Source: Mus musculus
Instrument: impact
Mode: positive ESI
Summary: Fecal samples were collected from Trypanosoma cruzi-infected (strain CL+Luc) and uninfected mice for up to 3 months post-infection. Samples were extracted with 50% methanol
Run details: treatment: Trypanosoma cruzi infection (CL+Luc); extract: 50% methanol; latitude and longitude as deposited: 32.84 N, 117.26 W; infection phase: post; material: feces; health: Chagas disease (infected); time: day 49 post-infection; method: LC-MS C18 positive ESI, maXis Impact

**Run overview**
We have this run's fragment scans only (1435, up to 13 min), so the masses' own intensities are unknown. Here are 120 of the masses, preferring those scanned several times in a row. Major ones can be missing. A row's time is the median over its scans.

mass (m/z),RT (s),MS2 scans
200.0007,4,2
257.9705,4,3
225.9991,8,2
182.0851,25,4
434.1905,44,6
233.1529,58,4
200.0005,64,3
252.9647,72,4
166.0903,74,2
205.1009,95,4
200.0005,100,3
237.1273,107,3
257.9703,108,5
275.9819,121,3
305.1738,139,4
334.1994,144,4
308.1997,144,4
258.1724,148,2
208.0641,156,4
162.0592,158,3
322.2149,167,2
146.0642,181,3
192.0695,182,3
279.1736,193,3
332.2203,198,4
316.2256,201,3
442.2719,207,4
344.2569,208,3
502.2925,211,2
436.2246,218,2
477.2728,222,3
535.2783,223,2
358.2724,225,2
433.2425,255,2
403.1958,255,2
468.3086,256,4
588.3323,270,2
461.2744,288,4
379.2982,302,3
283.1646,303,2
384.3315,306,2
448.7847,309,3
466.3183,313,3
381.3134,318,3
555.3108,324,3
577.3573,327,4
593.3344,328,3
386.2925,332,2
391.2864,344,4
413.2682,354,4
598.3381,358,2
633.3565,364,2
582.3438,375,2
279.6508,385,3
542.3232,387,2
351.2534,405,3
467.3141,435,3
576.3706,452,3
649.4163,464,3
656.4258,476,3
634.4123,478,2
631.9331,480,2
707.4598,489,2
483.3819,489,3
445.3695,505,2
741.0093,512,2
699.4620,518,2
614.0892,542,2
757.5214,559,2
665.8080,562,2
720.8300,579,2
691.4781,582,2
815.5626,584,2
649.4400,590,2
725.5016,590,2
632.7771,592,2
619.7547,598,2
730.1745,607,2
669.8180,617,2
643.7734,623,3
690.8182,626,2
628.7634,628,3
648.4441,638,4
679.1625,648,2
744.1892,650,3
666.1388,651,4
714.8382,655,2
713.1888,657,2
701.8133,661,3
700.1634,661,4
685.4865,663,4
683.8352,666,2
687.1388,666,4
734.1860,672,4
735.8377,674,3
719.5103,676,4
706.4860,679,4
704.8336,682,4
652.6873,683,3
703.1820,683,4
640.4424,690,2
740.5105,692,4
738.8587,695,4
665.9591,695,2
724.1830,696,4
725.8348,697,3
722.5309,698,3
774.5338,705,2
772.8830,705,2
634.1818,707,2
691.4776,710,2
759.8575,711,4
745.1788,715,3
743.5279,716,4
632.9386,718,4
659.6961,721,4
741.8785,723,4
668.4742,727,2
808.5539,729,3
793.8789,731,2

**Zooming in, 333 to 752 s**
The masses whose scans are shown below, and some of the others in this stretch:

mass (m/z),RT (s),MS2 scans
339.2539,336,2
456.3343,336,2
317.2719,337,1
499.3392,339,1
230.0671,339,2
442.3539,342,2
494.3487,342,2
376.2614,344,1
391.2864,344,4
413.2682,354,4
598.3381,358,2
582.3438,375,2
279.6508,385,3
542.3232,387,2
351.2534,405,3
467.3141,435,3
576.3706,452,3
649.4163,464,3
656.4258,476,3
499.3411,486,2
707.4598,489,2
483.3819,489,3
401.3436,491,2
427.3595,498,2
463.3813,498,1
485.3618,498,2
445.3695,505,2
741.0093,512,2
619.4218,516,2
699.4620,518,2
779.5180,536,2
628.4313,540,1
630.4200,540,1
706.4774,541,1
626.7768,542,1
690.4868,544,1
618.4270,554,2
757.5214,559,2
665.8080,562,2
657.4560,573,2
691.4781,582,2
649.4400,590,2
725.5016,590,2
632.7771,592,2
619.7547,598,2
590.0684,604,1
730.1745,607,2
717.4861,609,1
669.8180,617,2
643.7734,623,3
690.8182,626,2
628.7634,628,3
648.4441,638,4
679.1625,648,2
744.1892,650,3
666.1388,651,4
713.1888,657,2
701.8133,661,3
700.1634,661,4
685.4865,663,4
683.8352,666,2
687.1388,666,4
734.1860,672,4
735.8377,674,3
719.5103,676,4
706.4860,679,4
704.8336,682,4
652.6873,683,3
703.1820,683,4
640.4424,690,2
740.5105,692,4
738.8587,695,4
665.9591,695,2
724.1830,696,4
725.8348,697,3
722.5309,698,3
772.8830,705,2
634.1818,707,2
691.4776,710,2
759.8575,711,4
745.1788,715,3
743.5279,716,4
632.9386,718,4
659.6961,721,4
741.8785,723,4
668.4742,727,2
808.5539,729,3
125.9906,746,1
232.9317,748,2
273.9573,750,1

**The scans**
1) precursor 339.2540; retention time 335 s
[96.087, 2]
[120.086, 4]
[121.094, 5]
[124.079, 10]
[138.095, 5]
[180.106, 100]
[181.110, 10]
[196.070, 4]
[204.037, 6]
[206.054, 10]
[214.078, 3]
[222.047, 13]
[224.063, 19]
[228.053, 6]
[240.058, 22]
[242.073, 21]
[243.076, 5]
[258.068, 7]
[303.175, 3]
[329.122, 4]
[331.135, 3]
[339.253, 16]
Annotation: Ion formula probably C18H36NaO4+. This ion alone may not settle the call. Some main peaks are unassigned, so the spectrum may be mixed.

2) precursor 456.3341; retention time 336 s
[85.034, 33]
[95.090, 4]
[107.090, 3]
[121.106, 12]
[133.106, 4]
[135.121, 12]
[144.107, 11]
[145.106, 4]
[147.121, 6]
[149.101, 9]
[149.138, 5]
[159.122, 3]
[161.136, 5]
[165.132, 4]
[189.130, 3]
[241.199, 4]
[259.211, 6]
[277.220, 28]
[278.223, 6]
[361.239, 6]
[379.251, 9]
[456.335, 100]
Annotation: Ion formula probably C25H46NO6+.

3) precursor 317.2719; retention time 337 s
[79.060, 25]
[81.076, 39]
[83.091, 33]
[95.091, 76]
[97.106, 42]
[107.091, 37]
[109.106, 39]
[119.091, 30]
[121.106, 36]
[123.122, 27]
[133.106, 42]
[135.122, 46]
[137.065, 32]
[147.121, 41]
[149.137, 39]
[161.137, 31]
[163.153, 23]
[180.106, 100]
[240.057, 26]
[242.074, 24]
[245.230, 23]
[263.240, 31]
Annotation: C18H37O4+; most likely C18H36O4 as [M+H]+. No structure assigned. Some main peaks are unassigned, so the spectrum may be mixed.

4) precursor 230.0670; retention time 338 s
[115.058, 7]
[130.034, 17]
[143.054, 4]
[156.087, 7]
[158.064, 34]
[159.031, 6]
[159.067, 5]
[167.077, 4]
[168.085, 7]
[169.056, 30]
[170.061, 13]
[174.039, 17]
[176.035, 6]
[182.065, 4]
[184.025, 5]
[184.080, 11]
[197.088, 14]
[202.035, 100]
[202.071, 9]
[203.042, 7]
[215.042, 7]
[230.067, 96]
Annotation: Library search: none. Candidate ion formulas, none certain: C10H16NOS2+, score 0.21. Precursor loses C2H4 to 202.035.

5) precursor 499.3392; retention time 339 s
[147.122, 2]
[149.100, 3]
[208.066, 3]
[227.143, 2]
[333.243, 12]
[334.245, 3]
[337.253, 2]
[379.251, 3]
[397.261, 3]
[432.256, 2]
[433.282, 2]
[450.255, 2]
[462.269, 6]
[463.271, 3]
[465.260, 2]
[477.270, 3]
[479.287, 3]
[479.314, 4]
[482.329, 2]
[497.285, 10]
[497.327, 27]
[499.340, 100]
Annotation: Ion formula probably C29H48NaO5+. A better scan would help confirm this.

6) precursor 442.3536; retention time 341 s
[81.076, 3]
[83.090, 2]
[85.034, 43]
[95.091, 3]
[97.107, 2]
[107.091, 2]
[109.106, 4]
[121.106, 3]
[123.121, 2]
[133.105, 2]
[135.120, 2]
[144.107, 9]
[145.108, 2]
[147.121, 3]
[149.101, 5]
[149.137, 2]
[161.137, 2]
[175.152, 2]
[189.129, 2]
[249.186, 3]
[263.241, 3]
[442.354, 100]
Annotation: Ion formula probably C25H48NO5+.

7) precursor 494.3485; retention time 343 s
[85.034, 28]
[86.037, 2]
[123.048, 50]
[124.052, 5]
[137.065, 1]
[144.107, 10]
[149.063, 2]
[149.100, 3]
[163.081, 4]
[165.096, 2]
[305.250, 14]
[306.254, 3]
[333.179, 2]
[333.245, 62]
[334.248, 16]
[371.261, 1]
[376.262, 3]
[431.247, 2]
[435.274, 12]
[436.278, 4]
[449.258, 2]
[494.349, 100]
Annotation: Ion formula probably C28H48NO6+. A better scan would help confirm this.

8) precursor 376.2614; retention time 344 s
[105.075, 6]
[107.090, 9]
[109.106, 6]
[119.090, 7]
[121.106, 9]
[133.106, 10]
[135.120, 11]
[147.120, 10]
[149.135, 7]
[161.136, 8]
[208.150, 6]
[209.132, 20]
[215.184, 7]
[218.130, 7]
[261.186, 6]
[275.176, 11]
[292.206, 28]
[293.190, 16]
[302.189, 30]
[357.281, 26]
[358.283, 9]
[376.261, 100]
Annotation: Ion formula probably C21H34N3O3+. A better scan would help confirm this.

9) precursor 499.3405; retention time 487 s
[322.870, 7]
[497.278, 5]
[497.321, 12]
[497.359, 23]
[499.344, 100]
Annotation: Ion formula probably C29H48NaO5+. A better scan would help confirm this.

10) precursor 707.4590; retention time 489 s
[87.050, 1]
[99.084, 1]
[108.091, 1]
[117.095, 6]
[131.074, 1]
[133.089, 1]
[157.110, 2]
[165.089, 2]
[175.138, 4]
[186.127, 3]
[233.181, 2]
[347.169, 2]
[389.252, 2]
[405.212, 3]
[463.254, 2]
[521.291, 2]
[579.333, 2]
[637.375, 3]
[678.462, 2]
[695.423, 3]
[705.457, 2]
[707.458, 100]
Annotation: Ion formula probably C34H68NaO13+. A better scan would help confirm this.

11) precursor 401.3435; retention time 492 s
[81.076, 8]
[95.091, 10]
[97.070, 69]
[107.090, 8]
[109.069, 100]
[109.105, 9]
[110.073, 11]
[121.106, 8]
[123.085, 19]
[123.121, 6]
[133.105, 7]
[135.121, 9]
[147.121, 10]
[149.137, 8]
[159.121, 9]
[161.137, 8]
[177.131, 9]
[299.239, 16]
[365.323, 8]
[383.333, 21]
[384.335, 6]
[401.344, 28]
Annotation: C27H45O2+; most likely C27H44O2 as [M+H]+. No structure assigned. Some main peaks are unassigned, so the spectrum may be mixed.

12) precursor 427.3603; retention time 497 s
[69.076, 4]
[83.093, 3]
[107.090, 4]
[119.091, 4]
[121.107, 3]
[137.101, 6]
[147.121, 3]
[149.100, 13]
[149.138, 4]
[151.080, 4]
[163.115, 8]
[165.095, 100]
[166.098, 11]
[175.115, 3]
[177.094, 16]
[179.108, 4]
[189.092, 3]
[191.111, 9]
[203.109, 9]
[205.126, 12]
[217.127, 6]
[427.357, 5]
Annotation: Ion formula C29H47O2+; adduct and structure open. A better scan would help confirm this. Some main peaks are unassigned, so the spectrum may be mixed.

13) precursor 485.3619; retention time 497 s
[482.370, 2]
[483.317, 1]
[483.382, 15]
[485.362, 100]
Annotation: Ion formula C29H50NaO4+; adduct and structure open. This ion alone may not settle the call.

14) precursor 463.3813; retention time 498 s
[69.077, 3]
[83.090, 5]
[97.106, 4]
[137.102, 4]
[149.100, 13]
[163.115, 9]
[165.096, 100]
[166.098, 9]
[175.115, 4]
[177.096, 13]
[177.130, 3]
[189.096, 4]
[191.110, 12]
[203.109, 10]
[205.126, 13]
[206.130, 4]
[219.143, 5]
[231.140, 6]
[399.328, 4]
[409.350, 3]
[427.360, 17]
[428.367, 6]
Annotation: Ion formula probably C29H51O4+. This ion alone may not settle the call. Some main peaks are unassigned, so the spectrum may be mixed.

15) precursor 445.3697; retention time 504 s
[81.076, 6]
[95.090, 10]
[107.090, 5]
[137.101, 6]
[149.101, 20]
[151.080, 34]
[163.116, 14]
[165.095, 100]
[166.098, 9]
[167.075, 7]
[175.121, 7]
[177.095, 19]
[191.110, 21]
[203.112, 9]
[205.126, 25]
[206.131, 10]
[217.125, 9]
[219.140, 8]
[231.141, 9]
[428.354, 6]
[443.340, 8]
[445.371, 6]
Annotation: Ion formula C29H49O3+; adduct and structure open. A better scan would help confirm this. Some main peaks are unassigned, so the spectrum may be mixed.

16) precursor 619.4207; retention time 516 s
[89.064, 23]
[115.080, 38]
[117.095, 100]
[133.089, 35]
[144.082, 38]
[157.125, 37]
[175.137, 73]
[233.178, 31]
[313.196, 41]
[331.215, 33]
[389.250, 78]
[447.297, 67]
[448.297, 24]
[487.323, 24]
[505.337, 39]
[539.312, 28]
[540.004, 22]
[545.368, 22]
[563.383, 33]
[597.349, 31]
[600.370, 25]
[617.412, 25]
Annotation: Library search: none. No confident formula.

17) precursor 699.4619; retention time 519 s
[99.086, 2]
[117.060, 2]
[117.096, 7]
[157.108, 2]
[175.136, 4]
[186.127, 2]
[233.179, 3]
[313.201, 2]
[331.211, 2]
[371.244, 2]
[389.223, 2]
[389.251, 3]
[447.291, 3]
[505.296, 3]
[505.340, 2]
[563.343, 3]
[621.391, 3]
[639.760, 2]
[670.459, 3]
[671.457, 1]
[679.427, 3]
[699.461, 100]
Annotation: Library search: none. No confident formula.

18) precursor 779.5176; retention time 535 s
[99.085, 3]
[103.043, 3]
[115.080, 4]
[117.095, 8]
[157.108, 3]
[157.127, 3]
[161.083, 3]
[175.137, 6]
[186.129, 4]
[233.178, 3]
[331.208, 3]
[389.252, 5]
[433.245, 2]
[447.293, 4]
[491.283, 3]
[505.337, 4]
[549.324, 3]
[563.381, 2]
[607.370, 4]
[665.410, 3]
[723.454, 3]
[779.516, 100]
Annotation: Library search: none. No confident formula. Precursor loses C4H8 to 723.454.

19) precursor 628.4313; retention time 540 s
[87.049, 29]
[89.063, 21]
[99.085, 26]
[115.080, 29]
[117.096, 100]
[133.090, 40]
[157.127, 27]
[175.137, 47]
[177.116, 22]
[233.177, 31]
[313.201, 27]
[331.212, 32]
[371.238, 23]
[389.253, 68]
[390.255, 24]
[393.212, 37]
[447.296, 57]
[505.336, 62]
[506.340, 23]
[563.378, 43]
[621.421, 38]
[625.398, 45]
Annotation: Likely siloxane background ion. A better scan would help confirm this.

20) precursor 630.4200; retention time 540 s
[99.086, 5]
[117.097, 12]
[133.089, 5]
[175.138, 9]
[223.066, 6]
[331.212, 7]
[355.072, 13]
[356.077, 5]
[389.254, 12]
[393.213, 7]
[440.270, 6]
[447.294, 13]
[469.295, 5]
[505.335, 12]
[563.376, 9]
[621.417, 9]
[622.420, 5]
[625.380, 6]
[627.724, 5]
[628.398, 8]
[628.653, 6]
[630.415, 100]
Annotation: Likely siloxane background ion. A better scan would help confirm this.

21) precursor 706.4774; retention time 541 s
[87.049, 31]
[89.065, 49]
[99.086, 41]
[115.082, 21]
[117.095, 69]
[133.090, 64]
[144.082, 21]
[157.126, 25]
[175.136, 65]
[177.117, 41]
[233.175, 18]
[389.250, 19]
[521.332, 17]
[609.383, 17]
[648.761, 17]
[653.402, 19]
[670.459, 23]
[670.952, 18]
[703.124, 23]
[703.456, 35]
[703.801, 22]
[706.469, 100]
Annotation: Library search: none. No confident formula. Precursor loses 2 H2O to 670.459.

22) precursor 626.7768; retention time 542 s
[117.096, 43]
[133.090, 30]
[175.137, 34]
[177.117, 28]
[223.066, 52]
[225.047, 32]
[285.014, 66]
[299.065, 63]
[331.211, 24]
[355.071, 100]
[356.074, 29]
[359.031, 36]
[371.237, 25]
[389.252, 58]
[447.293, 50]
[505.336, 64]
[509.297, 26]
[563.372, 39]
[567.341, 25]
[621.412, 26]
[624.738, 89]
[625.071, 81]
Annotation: Likely siloxane background ion.

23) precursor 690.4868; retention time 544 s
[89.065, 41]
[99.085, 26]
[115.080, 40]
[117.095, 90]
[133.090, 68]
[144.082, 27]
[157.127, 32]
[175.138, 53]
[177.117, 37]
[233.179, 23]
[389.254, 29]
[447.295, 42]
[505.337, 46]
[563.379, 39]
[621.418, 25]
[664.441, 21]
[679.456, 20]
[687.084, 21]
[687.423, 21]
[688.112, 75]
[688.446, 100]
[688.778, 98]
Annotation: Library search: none. No confident formula.

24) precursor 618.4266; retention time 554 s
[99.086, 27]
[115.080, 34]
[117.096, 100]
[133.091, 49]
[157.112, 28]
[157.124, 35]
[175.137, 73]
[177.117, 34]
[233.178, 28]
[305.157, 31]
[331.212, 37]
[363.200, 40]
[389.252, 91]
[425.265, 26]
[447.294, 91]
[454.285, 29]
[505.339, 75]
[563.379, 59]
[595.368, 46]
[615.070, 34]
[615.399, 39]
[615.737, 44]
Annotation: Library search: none. No confident formula.

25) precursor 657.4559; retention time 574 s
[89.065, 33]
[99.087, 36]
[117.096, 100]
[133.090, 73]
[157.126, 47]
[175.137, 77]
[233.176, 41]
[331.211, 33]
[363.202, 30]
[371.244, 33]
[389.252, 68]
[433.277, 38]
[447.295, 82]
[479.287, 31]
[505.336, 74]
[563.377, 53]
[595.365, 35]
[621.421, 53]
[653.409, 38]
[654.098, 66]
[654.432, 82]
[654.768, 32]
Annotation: Ion formula probably C34H66NaO10+. The call may need more than this one scan.

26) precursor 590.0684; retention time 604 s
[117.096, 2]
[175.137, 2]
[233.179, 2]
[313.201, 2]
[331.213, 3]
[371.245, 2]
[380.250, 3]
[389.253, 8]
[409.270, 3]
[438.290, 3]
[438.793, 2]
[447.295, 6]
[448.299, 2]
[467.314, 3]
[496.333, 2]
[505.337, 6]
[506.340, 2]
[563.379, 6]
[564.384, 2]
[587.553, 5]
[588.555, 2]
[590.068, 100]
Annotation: Likely inorganic or metal-containing ion. A better scan would help confirm this.

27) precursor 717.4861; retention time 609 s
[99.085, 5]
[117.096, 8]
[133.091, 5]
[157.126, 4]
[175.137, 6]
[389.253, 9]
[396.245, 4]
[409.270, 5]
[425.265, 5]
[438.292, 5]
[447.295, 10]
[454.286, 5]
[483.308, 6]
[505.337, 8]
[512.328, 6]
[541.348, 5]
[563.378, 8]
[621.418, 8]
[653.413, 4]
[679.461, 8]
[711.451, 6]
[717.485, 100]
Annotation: Ion formula probably C36H70NaO12+. The call may need more than this one scan.

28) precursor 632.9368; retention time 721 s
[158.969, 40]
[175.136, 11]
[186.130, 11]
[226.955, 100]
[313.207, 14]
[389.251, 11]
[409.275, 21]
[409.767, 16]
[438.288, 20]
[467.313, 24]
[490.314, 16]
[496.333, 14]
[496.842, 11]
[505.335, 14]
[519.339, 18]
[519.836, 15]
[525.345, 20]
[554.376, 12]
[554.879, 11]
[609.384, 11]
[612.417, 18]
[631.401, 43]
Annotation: Likely inorganic or metal-containing ion. A better scan would help confirm this.

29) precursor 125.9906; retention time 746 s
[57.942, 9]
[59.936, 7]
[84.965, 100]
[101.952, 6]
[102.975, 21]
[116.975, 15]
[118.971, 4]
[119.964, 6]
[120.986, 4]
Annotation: Likely inorganic or metal-containing ion.

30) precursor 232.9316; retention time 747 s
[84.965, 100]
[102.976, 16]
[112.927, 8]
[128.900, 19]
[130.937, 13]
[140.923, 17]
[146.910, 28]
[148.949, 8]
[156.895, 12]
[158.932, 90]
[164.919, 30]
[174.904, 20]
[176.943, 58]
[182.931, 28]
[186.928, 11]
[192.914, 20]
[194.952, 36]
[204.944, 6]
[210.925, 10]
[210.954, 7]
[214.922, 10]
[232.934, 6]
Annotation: Likely inorganic or metal-containing ion.

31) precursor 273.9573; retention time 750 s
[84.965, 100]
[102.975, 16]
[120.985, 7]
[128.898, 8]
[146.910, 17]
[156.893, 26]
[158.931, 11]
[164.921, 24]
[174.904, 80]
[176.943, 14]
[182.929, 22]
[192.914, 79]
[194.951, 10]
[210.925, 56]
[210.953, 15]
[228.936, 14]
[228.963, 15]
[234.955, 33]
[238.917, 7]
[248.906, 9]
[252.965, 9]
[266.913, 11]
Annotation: Likely inorganic or metal-containing ion.

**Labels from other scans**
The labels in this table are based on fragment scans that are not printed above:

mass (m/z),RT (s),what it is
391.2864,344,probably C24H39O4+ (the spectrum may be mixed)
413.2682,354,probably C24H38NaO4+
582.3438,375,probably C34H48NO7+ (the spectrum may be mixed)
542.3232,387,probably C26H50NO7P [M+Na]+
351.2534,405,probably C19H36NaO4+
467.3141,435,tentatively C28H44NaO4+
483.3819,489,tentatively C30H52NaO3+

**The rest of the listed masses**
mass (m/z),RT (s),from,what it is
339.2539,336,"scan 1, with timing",probably [M+Na]+ of the molecule that gives 317.2719 (C18H36O4)
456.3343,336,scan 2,tentatively C25H46NO6+
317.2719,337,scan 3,probably C18H36O4 [M+H]+ (the spectrum may be mixed)
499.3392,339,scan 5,tentatively C29H48NaO5+
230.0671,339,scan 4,unassigned
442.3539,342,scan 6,tentatively C25H48NO5+
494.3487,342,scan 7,tentatively C28H48NO6+
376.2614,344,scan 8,tentatively C21H34N3O3+
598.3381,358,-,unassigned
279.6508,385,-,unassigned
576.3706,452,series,"likely a PEG-type polymer or detergent, one of a series with steps of C2H4O"
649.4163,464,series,"likely a PEG-type polymer or detergent, one of a series with steps of C2H4O"
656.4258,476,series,"likely a PEG-type polymer or detergent, one of a series with steps of C2H4O"
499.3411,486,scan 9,tentatively C29H48NaO5+
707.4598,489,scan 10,"tentatively C34H68NaO13+, in a PEG-type series, so probably a contaminant"
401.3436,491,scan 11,probably C27H44O2 [M+H]+ (the spectrum may be mixed)
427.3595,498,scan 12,probably C29H47O2+ (the spectrum may be mixed)
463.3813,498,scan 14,tentatively C29H51O4+ (the spectrum may be mixed)
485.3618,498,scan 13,probably C29H50NaO4+
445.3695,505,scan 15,probably C29H49O3+ (the spectrum may be mixed)
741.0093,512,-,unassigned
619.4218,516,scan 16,unassigned
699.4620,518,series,"likely a PEG-type polymer or detergent, one of a series with steps of C2H4O"
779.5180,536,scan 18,unassigned
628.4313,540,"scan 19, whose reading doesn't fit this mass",unassigned
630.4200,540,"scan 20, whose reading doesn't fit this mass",unassigned
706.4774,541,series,"likely a PEG-type polymer or detergent, one of a series with steps of C2H4O"
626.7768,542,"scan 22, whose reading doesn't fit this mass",unassigned
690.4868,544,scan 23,unassigned
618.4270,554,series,"likely a PEG-type polymer or detergent, one of a series with steps of C2H4O"
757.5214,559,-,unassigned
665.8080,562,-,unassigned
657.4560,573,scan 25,"tentatively C34H66NaO10+, in a PEG-type series, so probably a contaminant"
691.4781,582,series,"likely a PEG-type polymer or detergent, one of a series with steps of C2H4O"
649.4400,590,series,"likely a PEG-type polymer or detergent, one of a series with steps of C2H4O"
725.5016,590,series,"likely a PEG-type polymer or detergent, one of a series with steps of C2H4O"
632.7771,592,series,"likely a PEG-type polymer or detergent, one of a series with steps of C2H4O"
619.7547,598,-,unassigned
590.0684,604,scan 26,probably an inorganic or metal-containing ion
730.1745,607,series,"likely a PEG-type polymer or detergent, one of a series with steps of C2H4O"
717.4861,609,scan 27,"tentatively C36H70NaO12+, in a PEG-type series, so probably a contaminant"
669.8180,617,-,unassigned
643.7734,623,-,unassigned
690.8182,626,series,"likely a PEG-type polymer or detergent, one of a series with steps of C2H4O"
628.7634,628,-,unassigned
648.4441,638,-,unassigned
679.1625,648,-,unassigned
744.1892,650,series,"likely a PEG-type polymer or detergent, one of a series with steps of C2H4O"
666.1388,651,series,"likely a PEG-type polymer or detergent, one of a series with steps of C2H4O"
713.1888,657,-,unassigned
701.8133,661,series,"likely a PEG-type polymer or detergent, one of a series with steps of C2H4O"
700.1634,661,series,"likely a PEG-type polymer or detergent, one of a series with steps of C2H4O"
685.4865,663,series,"likely a PEG-type polymer or detergent, one of a series with steps of C2H4O"
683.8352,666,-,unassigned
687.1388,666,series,"likely a PEG-type polymer or detergent, one of a series with steps of C2H4O"
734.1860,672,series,"likely a PEG-type polymer or detergent, one of a series with steps of C2H4O"
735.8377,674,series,"likely a PEG-type polymer or detergent, one of a series with steps of C2H4O"
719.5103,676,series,"likely a PEG-type polymer or detergent, one of a series with steps of C2H4O"
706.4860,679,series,"likely a PEG-type polymer or detergent, one of a series with steps of C2H4O"
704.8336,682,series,"likely a PEG-type polymer or detergent, one of a series with steps of C2H4O"
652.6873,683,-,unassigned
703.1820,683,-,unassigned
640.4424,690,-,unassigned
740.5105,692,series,"likely a PEG-type polymer or detergent, one of a series with steps of C2H4O"
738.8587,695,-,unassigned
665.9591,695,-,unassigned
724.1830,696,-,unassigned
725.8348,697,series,"likely a PEG-type polymer or detergent, one of a series with steps of C2H4O"
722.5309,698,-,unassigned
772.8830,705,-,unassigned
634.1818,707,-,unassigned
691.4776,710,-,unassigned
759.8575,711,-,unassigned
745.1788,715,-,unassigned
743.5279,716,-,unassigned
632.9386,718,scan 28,probably an inorganic or metal-containing ion
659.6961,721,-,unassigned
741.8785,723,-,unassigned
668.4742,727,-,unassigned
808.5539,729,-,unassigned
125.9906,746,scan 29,probably an inorganic or metal-containing ion
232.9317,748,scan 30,probably an inorganic or metal-containing ion
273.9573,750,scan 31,probably an inorganic or metal-containing ion

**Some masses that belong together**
- At 337 s, 2 masses probably come from one molecule, C18H36O4: 317.2719 [M+H]+ and 339.2539 [M+Na]+.